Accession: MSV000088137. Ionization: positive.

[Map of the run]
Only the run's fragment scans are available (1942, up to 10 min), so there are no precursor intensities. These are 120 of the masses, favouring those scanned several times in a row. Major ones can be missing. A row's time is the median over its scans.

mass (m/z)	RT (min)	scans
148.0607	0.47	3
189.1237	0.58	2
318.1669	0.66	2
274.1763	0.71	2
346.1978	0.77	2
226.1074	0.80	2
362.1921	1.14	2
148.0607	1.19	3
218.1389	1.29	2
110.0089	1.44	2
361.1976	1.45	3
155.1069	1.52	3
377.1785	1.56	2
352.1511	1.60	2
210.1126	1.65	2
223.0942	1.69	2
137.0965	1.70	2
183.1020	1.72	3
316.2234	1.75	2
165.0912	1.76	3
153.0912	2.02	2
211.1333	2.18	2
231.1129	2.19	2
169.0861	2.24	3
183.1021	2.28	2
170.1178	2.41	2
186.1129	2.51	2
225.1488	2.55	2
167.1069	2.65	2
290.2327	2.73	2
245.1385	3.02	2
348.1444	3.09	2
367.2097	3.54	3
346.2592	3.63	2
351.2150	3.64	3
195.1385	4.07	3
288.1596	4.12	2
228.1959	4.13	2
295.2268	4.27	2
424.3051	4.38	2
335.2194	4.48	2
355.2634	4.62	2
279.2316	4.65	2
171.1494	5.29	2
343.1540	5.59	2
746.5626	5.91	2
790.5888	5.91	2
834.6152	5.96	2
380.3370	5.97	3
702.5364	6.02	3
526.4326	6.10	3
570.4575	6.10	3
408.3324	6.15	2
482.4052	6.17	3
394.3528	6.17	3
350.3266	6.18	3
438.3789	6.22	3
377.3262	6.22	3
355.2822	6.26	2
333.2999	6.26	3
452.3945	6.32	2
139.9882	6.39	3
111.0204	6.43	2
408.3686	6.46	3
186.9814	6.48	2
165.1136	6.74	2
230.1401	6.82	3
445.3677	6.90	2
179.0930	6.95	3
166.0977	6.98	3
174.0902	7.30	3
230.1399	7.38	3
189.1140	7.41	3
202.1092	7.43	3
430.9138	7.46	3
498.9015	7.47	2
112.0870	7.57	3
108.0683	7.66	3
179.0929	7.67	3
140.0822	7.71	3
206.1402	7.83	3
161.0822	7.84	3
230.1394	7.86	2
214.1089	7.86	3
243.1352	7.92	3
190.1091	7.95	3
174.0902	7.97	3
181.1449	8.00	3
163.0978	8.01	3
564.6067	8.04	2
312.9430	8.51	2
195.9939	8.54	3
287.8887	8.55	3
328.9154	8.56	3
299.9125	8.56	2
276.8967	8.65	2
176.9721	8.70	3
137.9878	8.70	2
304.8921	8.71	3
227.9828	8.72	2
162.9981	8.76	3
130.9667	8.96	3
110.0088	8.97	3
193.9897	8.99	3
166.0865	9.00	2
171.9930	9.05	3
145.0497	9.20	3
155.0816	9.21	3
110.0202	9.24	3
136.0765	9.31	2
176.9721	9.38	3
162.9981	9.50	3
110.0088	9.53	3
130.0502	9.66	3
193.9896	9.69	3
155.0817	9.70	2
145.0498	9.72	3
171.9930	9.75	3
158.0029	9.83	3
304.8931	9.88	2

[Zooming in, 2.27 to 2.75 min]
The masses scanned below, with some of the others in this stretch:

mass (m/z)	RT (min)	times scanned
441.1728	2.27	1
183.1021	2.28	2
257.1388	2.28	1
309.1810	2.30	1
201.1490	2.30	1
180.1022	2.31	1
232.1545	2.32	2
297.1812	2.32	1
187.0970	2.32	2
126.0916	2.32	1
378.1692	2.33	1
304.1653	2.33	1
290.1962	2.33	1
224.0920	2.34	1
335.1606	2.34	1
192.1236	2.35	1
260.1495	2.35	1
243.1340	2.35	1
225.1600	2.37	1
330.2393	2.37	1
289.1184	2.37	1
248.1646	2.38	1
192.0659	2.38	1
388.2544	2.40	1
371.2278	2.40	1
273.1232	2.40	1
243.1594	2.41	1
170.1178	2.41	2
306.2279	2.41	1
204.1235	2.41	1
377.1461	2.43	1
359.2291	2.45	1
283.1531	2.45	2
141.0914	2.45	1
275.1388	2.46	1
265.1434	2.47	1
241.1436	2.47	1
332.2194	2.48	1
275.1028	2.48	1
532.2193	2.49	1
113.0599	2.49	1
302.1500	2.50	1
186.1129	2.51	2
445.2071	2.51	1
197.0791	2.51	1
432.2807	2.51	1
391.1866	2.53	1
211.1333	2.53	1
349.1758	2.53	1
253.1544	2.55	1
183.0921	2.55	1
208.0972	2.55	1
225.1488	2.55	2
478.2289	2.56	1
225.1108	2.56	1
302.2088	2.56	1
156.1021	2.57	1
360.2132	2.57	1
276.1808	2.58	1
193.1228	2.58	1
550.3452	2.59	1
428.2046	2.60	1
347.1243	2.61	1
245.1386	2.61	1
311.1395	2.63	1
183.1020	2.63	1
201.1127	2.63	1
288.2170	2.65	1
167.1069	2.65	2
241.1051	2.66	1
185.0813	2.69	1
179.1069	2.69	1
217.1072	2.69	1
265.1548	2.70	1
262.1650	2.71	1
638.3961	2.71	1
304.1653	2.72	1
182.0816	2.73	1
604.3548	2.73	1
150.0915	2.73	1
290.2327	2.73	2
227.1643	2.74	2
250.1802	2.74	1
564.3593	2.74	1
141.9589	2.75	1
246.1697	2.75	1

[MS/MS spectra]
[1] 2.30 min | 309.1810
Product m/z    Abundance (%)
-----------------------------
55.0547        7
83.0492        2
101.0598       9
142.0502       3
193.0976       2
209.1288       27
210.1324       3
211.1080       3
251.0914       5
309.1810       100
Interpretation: C16H25N2O4+; most likely C16H24N2O4 as [M+H]+. No structure assigned. This scan alone may not settle the call.
Annotated peaks:
  309.1810 = precursor
  211.1080 = C10H15N2O3+ (loss of C6H10O)
  209.1288 = C11H17N2O2+ (loss of C5H8O2)
  193.0976 = C10H13N2O2+ (loss of C6H12O2)
  142.0502 = C6H8NO3+ (loss of C10H17NO)
  101.0598 = C5H9O2+
  83.0492 = C5H7O+
  55.0547 = C4H7+

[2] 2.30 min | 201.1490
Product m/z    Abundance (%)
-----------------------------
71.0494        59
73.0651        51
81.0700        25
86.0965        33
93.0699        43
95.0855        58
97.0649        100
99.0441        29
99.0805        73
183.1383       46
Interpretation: Neutral losses: H2O to 183.1383. By mass alone: 99.0805 C6H11O+, 99.0441 C5H7O2+, 97.0649 C6H9O+, 95.0855 C7H11+, 81.0700 C6H9+, 73.0651 C4H9O+, 71.0494 C4H7O+.

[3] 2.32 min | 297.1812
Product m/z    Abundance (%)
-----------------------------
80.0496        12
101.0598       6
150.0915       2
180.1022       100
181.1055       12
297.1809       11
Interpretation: Best ion formula, uncertain: C15H25N2O4+. This ion alone may not settle the call.
Annotated peaks:
  297.1809 = precursor
  180.1022 = C10H14NO2+ (loss of C5H11NO2)
  101.0598 = C5H9O2+ (loss of C10H16N2O2)
  80.0496 = C5H6N+

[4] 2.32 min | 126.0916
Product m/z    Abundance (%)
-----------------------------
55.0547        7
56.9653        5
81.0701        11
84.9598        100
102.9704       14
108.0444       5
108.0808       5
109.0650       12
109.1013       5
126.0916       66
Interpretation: Composition C7H12NO+; not identified further. Much of the strong signal is not assigned to this ion.

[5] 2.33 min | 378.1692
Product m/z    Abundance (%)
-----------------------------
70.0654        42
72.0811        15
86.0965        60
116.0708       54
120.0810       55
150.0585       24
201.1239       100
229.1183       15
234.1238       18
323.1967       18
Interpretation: [M+H]+ of C15H27N3O6S; a weak lead is Leu-Asp-Met, CSCCC(NC(=O)C(CC(=O)O)NC(=O)C(N)CC(C)C)C(=O)O or something close to it. This scan alone may not settle the call.
Annotated peaks:
  234.1238 = C12H16N3O2+
  229.1183 = C10H17N2O4+ (loss of C5H11NO2S)
  201.1239 = C9H17N2O3+ (loss of C6H11NO3S)
  150.0585 = C5H12NO2S+
  120.0810 = C8H10N+
  116.0708 = C5H10NO2+
  86.0965 = C5H12N+
  72.0811 = C4H10N+
  70.0654 = C4H8N+

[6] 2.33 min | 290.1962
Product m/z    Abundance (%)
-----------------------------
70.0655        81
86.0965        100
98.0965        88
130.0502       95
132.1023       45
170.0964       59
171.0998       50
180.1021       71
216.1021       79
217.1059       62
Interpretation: Best ion formula, uncertain: C14H28NO5+. This scan alone may not settle the call.
Annotated peaks:
  132.1023 = C6H14NO2+ (loss of C8H14O3)
  130.0502 = C5H8NO3+ (loss of C9H20O2)
  98.0965 = C6H12N+ (loss of C8H16O5)
  86.0965 = C5H12N+
  70.0655 = C4H8N+

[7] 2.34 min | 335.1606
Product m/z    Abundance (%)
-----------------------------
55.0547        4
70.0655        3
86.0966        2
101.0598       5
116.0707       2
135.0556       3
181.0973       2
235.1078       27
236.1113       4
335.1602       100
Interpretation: C17H23N2O5+; most likely C17H22N2O5 as [M+H]+. No structure assigned. This scan alone may not settle the call.
Annotated peaks:
  335.1602 = precursor
  235.1078 = C12H15N2O3+ (loss of C5H8O2)
  181.0973 = C9H13N2O2+ (loss of C8H10O3)
  135.0556 = C7H7N2O+
  116.0707 = C5H10NO2+
  101.0598 = C5H9O2+
  86.0966 = C5H12N+
  70.0655 = C4H8N+
  55.0547 = C4H7+

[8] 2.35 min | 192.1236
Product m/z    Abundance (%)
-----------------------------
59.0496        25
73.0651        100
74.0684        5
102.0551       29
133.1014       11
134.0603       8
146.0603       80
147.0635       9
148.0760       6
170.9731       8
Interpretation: Best ion formula, uncertain: C8H18NO4+.
Annotated peaks:
  102.0551 = C4H8NO2+ (loss of C4H10O2)
  73.0651 = C4H9O+ (loss of C4H9NO3)
  59.0496 = C3H7O+ (loss of C5H11NO3)

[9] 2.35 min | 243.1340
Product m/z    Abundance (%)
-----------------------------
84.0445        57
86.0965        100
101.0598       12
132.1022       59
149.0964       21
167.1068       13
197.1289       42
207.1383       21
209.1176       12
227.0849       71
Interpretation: C11H19N2O4+; most likely C11H18N2O4 as [M+H]+. No structure assigned.
Annotated peaks:
  197.1289 = C10H17N2O2+ (loss of CH2O2)
  167.1068 = C10H15O2+ (loss of CH4N2O2)
  149.0964 = C10H13O+ (loss of CH6N2O3)
  132.1022 = C6H14NO2+ (loss of C5H5NO2)
  101.0598 = C5H9O2+ (loss of C6H10N2O2)
  86.0965 = C5H12N+ (loss of C6H7NO4)
  84.0445 = C4H6NO+ (loss of C7H13NO3)
Ranked candidates for C11H18N2O4 [M+H]+:
  Pyroglutamylleucine, CC(C)CC(NC(=O)C1CCC(=O)N1)C(=O)O: 0.13
  CC(C)CC1NC(=O)C(CCC(=O)O)NC1=O: 0.03
  other: 0.84

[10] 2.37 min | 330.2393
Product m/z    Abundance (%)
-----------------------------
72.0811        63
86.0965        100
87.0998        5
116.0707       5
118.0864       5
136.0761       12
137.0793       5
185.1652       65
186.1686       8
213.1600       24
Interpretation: C16H32N3O4+; most likely C16H31N3O4 as [M+H]+. No structure assigned. Likely class: Polypeptides.
Annotated peaks:
  213.1600 = C11H21N2O2+ (loss of C5H11NO2)
  185.1652 = C10H21N2O+ (loss of C6H11NO3)
  136.0761 = C8H10NO+
  118.0864 = C5H12NO2+
  116.0707 = C5H10NO2+
  86.0965 = C5H12N+
  72.0811 = C4H10N+
Ranked candidates for C16H31N3O4 [M+H]+:
  Leu-Val-Val, CC(C)CC(N)C(=O)NC(C(=O)NC(C(=O)O)C(C)C)C(C)C: 0.11
  Ile-Val-Val, CCC(C)C(N)C(=O)NC(C(=O)NC(C(=O)O)C(C)C)C(C)C: 0.05
  Val-Ile-Val, CCC(C)C(NC(=O)C(N)C(C)C)C(=O)NC(C(=O)O)C(C)C: 0.05
  Val-Leu-Val, CC(C)CC(NC(=O)C(N)C(C)C)C(=O)NC(C(=O)O)C(C)C: 0.03
  other: 0.76

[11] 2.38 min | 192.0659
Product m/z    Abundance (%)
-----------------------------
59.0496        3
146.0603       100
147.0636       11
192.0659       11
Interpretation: Tentatively 5-hydroxyindole-3-acetic acid, O=C(O)Cc1c[nH]c2ccc(O)cc12 (C10H9NO3, [M+H]+). Likely class: Indoles and derivatives.
Annotated peaks:
  192.0659 = precursor
  146.0603 = C9H8NO+ (loss of CH2O2)
Ranked candidates for C10H9NO3 [M+H]+:
  5-hydroxyindole-3-acetic acid, O=C(O)Cc1c[nH]c2ccc(O)cc12: 0.56
  (2-oxo-2,3-dihydro-1H-indol-3-yl)acetic acid, O=C(O)CC1C(O)=Nc2ccccc21: 0.07
  other: 0.37

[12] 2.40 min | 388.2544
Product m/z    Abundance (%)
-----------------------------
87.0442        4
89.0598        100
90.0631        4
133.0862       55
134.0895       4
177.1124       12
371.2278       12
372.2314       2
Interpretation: Likely Octaethylene glycol, OCCOCCOCCOCCOCCOCCOCCOCCO (C16H34O9, [M+NH4]+). Likely class: Organooxygen compounds.
Annotated peaks:
  371.2278 = C16H35O9+ (loss of NH3)
  177.1124 = C8H17O4+ (piece *CCOCCOCCOCCO)
  133.0862 = C6H13O3+ (piece *CCOCCOCCO)
  89.0598 = C4H9O2+ (piece *CCOCCO)
Ranked candidates for C16H34O9 [M+NH4]+:
  Octaethylene glycol, OCCOCCOCCOCCOCCOCCOCCOCCO: 0.90
  other: 0.10

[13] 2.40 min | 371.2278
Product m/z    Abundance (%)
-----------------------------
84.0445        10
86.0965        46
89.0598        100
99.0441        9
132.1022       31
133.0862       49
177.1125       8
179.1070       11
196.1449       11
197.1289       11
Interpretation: Elutes with scan 12, and together they fit one molecule, C16H34O9, as [M+NH4]+ there and [M+H]+ here. Going by this scan only: By mass alone: 133.0862 C6H13O3+, 132.1022 C6H14NO2+, 99.0441 C5H7O2+, 89.0598 C4H9O2+, 86.0965 C5H12N+, 84.0445 C4H6NO+. Often a marker: 133.0862 (polyethylene glycol unit), 89.0598 (polyethylene glycol unit), 86.0965 (leucine or isoleucine immonium); isomers are possible.

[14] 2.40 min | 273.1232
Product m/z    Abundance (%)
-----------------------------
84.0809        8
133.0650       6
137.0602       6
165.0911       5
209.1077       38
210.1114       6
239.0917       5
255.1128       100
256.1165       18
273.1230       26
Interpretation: C15H17N2O3+; most likely C15H16N2O3 as [M+H]+. No structure assigned.
Annotated peaks:
  273.1230 = precursor
  255.1128 = C15H15N2O2+ (loss of H2O)
  209.1077 = C14H13N2+ (loss of CH2O2 + H2O)
  165.0911 = C10H13O2+ (loss of C5H4N2O)
  137.0602 = C8H9O2+ (loss of C7H8N2O)
  133.0650 = C9H9O+ (loss of C6H8N2O2)
  84.0809 = C5H10N+ (loss of C10H7NO3)

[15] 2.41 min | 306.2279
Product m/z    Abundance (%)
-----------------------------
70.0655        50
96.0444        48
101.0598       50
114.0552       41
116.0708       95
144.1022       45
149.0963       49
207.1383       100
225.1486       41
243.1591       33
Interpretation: Best ion formula, uncertain: C15H32NO5+. This scan alone may not settle the call.
Annotated peaks:
  243.1591 = C13H23O4+
  225.1486 = C13H21O3+
  207.1383 = C13H19O2+
  149.0963 = C10H13O+
  144.1022 = C7H14NO2+ (loss of C8H18O3)
  116.0708 = C5H10NO2+ (loss of C10H22O3)
  114.0552 = C5H8NO2+
  101.0598 = C5H9O2+
  96.0444 = C5H6NO+
  70.0655 = C4H8N+

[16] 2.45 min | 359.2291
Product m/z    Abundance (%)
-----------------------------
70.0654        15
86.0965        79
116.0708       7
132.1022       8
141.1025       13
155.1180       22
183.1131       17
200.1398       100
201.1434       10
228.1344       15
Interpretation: [M+H]+ of C16H30N4O5; a weak lead is Asn-Leu-Ile, CCC(C)C(NC(=O)C(CC(C)C)NC(=O)C(N)CC(N)=O)C(=O)O or something close to it. Likely class: Polypeptides.
Annotated peaks:
  228.1344 = C10H18N3O3+ (loss of C6H13NO2)
  200.1398 = C9H18N3O2+ (loss of C7H13NO3)
  183.1131 = C9H15N2O2+ (loss of C7H16N2O3)
  155.1180 = C8H15N2O+
  141.1025 = C7H13N2O+
  132.1022 = C6H14NO2+
  116.0708 = C5H10NO2+
  86.0965 = C5H12N+
  70.0654 = C4H8N+

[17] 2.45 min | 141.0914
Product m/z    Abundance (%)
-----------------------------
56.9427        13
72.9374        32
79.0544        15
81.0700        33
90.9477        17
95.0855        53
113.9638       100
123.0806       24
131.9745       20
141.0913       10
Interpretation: Composition C8H13O2+; not identified further. Much of the strong signal is not assigned to this ion.

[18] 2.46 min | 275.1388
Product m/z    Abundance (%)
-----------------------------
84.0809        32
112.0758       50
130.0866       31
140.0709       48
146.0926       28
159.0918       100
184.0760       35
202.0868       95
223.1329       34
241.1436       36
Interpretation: Neutral losses: C3H9NO2 to 184.0760. Tentative formulas, best first: C15H19N2O3+ 0.89. Top candidate: [M+H]+ of C15H18N2O3. If C15H19N2O3+: assigned product ions: 202.0868 C12H12NO2+, 184.0760 C12H10NO+, 159.0918 C10H11N2+, 140.0709 C7H10NO2+, 130.0866 C6H12NO2+, 112.0758 C6H10NO+, 84.0809 C5H10N+.

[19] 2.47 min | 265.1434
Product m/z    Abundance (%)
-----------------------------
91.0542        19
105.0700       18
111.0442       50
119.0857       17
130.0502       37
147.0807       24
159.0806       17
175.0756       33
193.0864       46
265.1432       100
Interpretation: Neutral losses: C6H10O4 to 119.0857. By mass alone: 119.0857 C9H11+, 111.0442 C6H7O2+, 105.0700 C8H9+, 91.0542 C7H7+. Often a marker: 91.0542 (benzyl or tropylium); isomers are possible.

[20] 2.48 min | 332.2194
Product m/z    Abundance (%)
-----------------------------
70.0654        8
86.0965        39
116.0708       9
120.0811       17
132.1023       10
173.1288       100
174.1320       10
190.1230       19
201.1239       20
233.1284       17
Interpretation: [M+H]+ of C15H29N3O5; a weak lead is Ser-Ile-Leu, CCC(C)C(NC(=O)C(N)CO)C(=O)NC(CC(C)C)C(=O)O or something close to it. Likely class: Carboxylic acids and derivatives.
Annotated peaks:
  233.1284 = C13H17N2O2+
  201.1239 = C9H17N2O3+ (loss of C6H13NO2)
  190.1230 = C12H16NO+
  173.1288 = C8H17N2O2+ (loss of C7H13NO3)
  132.1023 = C6H14NO2+
  120.0811 = C8H10N+
  116.0708 = C5H10NO2+
  86.0965 = C5H12N+
  70.0654 = C4H8N+

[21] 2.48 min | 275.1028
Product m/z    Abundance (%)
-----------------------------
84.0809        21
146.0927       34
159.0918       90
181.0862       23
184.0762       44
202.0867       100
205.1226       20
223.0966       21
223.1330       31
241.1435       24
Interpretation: Tentative formulas, best first: C14H15N2O4+ 0.83. Top candidate: [M+H]+ of C14H14N2O4. If C14H15N2O4+: fragments: 202.0867 C12H12NO2+, 184.0762 C12H10NO+, 181.0862 C10H13O3+, 159.0918 C10H11N2+, 84.0809 C5H10N+.

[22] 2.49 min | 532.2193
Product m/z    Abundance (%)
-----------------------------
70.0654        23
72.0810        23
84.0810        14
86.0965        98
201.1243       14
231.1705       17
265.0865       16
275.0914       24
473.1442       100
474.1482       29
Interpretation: Best ion formula, uncertain: C27H34NO10+. This scan alone may not settle the call.
Annotated peaks:
  473.1442 = C24H25O10+ (loss of C3H9N)
  275.0914 = C15H15O5+
  265.0865 = C17H13O3+
  86.0965 = C5H12N+
  84.0810 = C5H10N+
  72.0810 = C4H10N+
  70.0654 = C4H8N+

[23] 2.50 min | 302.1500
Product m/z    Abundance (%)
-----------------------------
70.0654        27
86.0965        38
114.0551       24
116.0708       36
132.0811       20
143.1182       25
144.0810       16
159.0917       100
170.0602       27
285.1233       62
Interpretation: Likely trp-pro, NC(Cc1c[nH]c2ccccc12)C(=O)N1CCCC1C(=O)O or a close isomer (C16H19N3O3, [M+H]+).
Annotated peaks:
  285.1233 = C16H17N2O3+ (loss of NH3)
  170.0602 = C11H8NO+ (loss of C5H12N2O2)
  159.0917 = C10H11N2+ (loss of C6H9NO3)
  144.0810 = C10H10N+ (loss of C6H10N2O3)
  143.1182 = C7H15N2O+ (loss of C9H5NO2)
  132.0811 = C9H10N+ (loss of C7H10N2O3)
  116.0708 = C5H10NO2+ (loss of C11H10N2O)
  114.0551 = C5H8NO2+ (loss of C11H12N2O)
  86.0965 = C5H12N+
  70.0654 = C4H8N+

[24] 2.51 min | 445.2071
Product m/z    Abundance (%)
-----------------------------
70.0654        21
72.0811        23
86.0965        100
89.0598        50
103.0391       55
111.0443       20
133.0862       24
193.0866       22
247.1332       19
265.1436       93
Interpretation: Neutral losses: C6H12O6 to 265.1436. By mass alone: 133.0862 C6H13O3+, 111.0443 C6H7O2+, 103.0391 C4H7O3+, 89.0598 C4H9O2+, 86.0965 C5H12N+, 72.0811 C4H10N+, 70.0654 C4H8N+. Often a marker: 133.0862 (polyethylene glycol unit), 89.0598 (polyethylene glycol unit), 70.0654 (proline immonium); isomers are possible.

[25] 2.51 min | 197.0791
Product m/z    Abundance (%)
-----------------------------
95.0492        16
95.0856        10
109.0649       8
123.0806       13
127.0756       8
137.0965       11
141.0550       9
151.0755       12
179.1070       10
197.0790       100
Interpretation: By mass alone: 141.0550 C7H9O3+, 127.0756 C7H11O2+, 123.0806 C8H11O+, 109.0649 C7H9O+, 95.0856 C7H11+, 95.0492 C6H7O+.

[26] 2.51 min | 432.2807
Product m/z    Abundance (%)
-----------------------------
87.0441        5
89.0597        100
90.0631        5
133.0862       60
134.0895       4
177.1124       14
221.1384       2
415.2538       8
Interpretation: Likely Nonaethylene glycol, OCCOCCOCCOCCOCCOCCOCCOCCOCCO (C18H38O10, [M+NH4]+).
Annotated peaks:
  415.2538 = C18H39O10+ (loss of NH3)
  177.1124 = C8H17O4+ (piece *CCOCCOCCOCCO)
  133.0862 = C6H13O3+ (piece *CCOCCOCCO)
  89.0597 = C4H9O2+ (piece *CCOCCO)
  87.0441 = C4H7O2+
Ranked candidates for C18H38O10 [M+NH4]+:
  Nonaethylene glycol, OCCOCCOCCOCCOCCOCCOCCOCCOCCO: 0.88
  other: 0.12

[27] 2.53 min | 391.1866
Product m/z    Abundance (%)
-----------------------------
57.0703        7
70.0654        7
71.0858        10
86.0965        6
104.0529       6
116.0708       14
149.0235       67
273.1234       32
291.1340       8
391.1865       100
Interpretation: Tentative formulas, best first: C20H27N2O6+ 0.64. If C20H27N2O6+: assigned ions: 291.1340 C15H19N2O4+, 273.1234 C15H17N2O3+, 149.0235 C8H5O3+, 116.0708 C5H10NO2+, 86.0965 C5H12N+, 71.0858 C5H11+, 70.0654 C4H8N+, 57.0703 C4H9+.

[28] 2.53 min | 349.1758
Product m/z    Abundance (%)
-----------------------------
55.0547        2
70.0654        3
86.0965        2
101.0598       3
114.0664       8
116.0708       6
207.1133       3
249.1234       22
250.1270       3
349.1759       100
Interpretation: Best ion formula, uncertain: C18H25N2O5+. This scan alone may not settle the call.
Annotated peaks:
  349.1759 = precursor
  249.1234 = C13H17N2O3+ (loss of C5H8O2)
  207.1133 = C11H15N2O2+ (loss of C7H10O3)
  116.0708 = C5H10NO2+
  101.0598 = C5H9O2+
  86.0965 = C5H12N+
  70.0654 = C4H8N+
  55.0547 = C4H7+

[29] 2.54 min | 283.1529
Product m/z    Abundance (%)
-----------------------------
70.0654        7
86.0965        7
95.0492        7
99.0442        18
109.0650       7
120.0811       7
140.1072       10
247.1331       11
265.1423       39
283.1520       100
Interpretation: Neutral losses: H2O to 265.1423, 2 H2O to 247.1331. By mass alone: 140.1072 C8H14NO+, 120.0811 C8H10N+, 109.0650 C7H9O+, 99.0442 C5H7O2+, 95.0492 C6H7O+, 86.0965 C5H12N+, 70.0654 C4H8N+. Often a marker: 120.0811 (phenylalanine immonium), 86.0965 (leucine or isoleucine immonium), 70.0654 (proline immonium); isomers are possible.

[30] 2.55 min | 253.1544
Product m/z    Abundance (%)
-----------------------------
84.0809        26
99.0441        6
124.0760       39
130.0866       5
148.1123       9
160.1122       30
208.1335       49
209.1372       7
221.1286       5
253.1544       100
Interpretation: Best ion formula, uncertain: C13H21N2O3+.
Annotated peaks:
  253.1544 = precursor
  221.1286 = C12H17N2O2+ (loss of CH4O)
  208.1335 = C12H18NO2+ (loss of CH3NO)
  160.1122 = C11H14N+ (loss of C2H7NO3)
  148.1123 = C10H14N+ (loss of C3H7NO3)
  130.0866 = C6H12NO2+ (loss of C7H9NO)
  124.0760 = C7H10NO+ (loss of C6H11NO2)
  99.0441 = C5H7O2+ (loss of C8H14N2O)
  84.0809 = C5H10N+ (loss of C8H11NO3)

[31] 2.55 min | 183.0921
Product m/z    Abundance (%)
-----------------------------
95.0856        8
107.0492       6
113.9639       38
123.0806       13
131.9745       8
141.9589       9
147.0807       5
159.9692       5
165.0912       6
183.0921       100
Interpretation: By mass alone: 95.0856 C7H11+.

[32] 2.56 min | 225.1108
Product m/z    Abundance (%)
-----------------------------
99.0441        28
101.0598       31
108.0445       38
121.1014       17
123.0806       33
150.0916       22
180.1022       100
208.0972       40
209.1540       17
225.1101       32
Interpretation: By mass alone: 150.0916 C9H12NO+, 123.0806 C8H11O+, 121.1014 C9H13+, 101.0598 C5H9O2+, 99.0441 C5H7O2+.

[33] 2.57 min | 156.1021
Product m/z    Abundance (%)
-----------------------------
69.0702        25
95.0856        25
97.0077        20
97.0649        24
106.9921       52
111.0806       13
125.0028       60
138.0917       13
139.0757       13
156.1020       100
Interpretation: C8H14NO2+; most likely C8H13NO2 as [M+H]+. No structure assigned.
Annotated peaks:
  156.1020 = precursor
  139.0757 = C8H11O2+ (loss of NH3)
  138.0917 = C8H12NO+ (loss of H2O)
  111.0806 = C7H11O+ (loss of CH3NO)
  97.0649 = C6H9O+ (loss of C2H5NO)
  95.0856 = C7H11+ (loss of CH3NO2)
  69.0702 = C5H9+ (loss of C3H5NO2)

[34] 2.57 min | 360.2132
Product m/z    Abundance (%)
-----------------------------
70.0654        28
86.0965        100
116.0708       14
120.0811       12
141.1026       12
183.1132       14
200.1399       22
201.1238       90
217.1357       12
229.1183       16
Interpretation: C16H30N3O6+; most likely C16H29N3O6 as [M+H]+. No structure assigned.
Annotated peaks:
  229.1183 = C10H17N2O4+ (loss of C6H13NO2)
  201.1238 = C9H17N2O3+ (loss of C7H13NO3)
  200.1399 = C9H18N3O2+ (loss of C7H12O4)
  183.1132 = C9H15N2O2+ (loss of C7H15NO4)
  141.1026 = C7H13N2O+
  120.0811 = C8H10N+
  116.0708 = C5H10NO2+
  86.0965 = C5H12N+
  70.0654 = C4H8N+
Ranked candidates for C16H29N3O6 [M+H]+:
  Ile-Asp-Ile, CCC(C)C(N)C(=O)NC(CC(=O)O)C(=O)NC(C(=O)O)C(C)CC: 0.13
  Leu-Asp-Ile, CCC(C)C(NC(=O)C(CC(=O)O)NC(=O)C(N)CC(C)C)C(=O)O: 0.08
  Ile-Asp-Leu, CCC(C)C(N)C(=O)NC(CC(=O)O)C(=O)NC(CC(C)C)C(=O)O: 0.06
  Leu-Asp-Leu, CC(C)CC(N)C(=O)NC(CC(=O)O)C(=O)NC(CC(C)C)C(=O)O: 0.06
  other: 0.67

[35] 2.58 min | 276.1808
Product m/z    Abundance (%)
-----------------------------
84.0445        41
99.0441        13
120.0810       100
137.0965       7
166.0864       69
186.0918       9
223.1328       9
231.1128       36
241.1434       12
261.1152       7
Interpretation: Best ion formula, uncertain: C13H26NO5+. This ion alone may not settle the call.
Annotated peaks:
  241.1434 = C13H21O4+ (loss of H2O + NH3)
  223.1328 = C13H19O3+ (loss of 2 H2O + NH3)
  137.0965 = C9H13O+
  120.0810 = C8H10N+
  99.0441 = C5H7O2+ (loss of C8H19NO3)
  84.0445 = C4H6NO+ (loss of C9H20O4)

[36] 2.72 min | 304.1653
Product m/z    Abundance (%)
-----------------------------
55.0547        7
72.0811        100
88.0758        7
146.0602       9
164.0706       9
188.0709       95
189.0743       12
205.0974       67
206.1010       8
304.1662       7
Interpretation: C16H21N3O3, seen as [M+H]+. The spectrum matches Val-trp, c12ccccc1[nH]cc2CC(NC(=O)C(N)C(C)C)C(=O)O (MSI level 2). Belongs to Organic acids and derivatives / Carboxylic acids and derivatives.
Annotated peaks:
  304.1662 = precursor
  205.0974 = C11H13N2O2+ (piece *NC(Cc1c[nH]c2ccccc12)C(=O)O)
  188.0709 = C11H10NO2+ (piece *C(Cc1c[nH]c2ccccc12)C(=O)O)
  146.0602 = C9H8NO+ (loss of C7H14N2O2)
  72.0811 = C4H10N+ valine immonium
  55.0547 = C4H7+

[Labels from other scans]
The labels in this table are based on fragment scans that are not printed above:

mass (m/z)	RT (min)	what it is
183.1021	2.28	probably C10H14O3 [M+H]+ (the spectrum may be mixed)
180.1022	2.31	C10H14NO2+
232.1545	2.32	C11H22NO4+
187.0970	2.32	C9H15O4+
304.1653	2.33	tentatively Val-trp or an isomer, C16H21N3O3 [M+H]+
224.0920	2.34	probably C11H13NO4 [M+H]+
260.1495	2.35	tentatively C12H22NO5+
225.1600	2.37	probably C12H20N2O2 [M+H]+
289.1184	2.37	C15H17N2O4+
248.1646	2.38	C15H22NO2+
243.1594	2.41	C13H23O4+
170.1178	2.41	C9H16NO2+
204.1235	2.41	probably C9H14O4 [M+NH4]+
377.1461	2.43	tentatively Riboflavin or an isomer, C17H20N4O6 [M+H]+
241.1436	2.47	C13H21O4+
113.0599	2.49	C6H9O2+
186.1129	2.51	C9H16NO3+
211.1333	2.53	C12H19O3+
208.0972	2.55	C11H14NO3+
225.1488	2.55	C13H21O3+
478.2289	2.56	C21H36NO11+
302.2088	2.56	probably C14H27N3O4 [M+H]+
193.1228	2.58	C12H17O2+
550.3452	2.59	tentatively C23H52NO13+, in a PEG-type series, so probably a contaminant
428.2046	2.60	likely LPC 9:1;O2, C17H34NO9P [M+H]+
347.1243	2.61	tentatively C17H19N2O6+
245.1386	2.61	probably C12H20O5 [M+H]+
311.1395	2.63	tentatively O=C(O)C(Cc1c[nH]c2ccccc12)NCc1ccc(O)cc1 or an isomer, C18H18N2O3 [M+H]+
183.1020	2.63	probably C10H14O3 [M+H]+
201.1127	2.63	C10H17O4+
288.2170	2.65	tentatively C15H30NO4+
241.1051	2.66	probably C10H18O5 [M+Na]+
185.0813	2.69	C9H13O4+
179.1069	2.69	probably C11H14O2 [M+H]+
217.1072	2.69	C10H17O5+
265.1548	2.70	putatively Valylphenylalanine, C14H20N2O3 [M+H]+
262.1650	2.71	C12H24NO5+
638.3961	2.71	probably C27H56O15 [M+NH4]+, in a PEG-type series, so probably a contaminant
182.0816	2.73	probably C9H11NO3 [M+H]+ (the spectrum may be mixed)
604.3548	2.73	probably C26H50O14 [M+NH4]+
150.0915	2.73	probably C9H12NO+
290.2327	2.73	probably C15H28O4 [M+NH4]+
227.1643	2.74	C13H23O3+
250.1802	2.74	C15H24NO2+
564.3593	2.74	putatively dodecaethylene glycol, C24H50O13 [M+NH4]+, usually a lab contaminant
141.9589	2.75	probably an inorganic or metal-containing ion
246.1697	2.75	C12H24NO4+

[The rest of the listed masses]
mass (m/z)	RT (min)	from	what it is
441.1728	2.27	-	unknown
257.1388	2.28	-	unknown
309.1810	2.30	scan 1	probably C16H24N2O4 [M+H]+
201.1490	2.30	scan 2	unknown
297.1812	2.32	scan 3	tentatively C15H25N2O4+
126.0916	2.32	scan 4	probably C7H12NO+ (the spectrum may be mixed)
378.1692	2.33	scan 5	tentatively Leu-Asp-Met or an isomer, C15H27N3O6S [M+H]+
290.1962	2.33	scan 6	tentatively C14H28NO5+
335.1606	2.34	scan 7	probably C17H22N2O5 [M+H]+
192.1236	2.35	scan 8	tentatively C8H18NO4+
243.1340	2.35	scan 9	probably C11H18N2O4 [M+H]+
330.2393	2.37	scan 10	probably C16H31N3O4 [M+H]+
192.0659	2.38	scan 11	tentatively 5-hydroxyindole-3-acetic acid, C10H9NO3 [M+H]+
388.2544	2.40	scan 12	likely Octaethylene glycol, C16H34O9 [M+NH4]+, usually a lab contaminant
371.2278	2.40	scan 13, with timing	probably [M+H]+ of the molecule that gives 388.2544 (likely Octaethylene glycol), usually a lab contaminant
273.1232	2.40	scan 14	probably C15H16N2O3 [M+H]+
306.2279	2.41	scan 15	tentatively C15H32NO5+
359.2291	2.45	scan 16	tentatively Asn-Leu-Ile or an isomer, C16H30N4O5 [M+H]+
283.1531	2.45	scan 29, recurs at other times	unknown (perhaps background, or a peak's tail)
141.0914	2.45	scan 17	probably C8H13O2+ (the spectrum may be mixed)
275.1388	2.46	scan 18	unknown
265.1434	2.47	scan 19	unknown
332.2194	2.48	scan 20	tentatively Ser-Ile-Leu or an isomer, C15H29N3O5 [M+H]+
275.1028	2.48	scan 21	unknown
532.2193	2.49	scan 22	tentatively C27H34NO10+
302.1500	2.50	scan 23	likely trp-pro or an isomer, C16H19N3O3 [M+H]+
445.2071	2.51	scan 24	unknown
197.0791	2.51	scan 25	unknown
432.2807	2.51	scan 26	likely Nonaethylene glycol, C18H38O10 [M+NH4]+, usually a lab contaminant
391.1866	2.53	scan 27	unknown
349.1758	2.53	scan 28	tentatively C18H25N2O5+
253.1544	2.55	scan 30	tentatively C13H21N2O3+
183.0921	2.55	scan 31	unknown
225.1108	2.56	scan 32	unknown
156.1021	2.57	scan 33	probably C8H13NO2 [M+H]+
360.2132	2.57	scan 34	probably C16H29N3O6 [M+H]+
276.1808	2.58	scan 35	tentatively C13H26NO5+
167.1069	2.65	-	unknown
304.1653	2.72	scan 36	putatively Val-trp, C16H21N3O3 [M+H]+

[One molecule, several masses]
- At 2.40 min, 2 masses probably come from one molecule, likely Octaethylene glycol (C16H34O9), usually a lab contaminant: 388.2544 [M+NH4]+ and 371.2278 [M+H]+.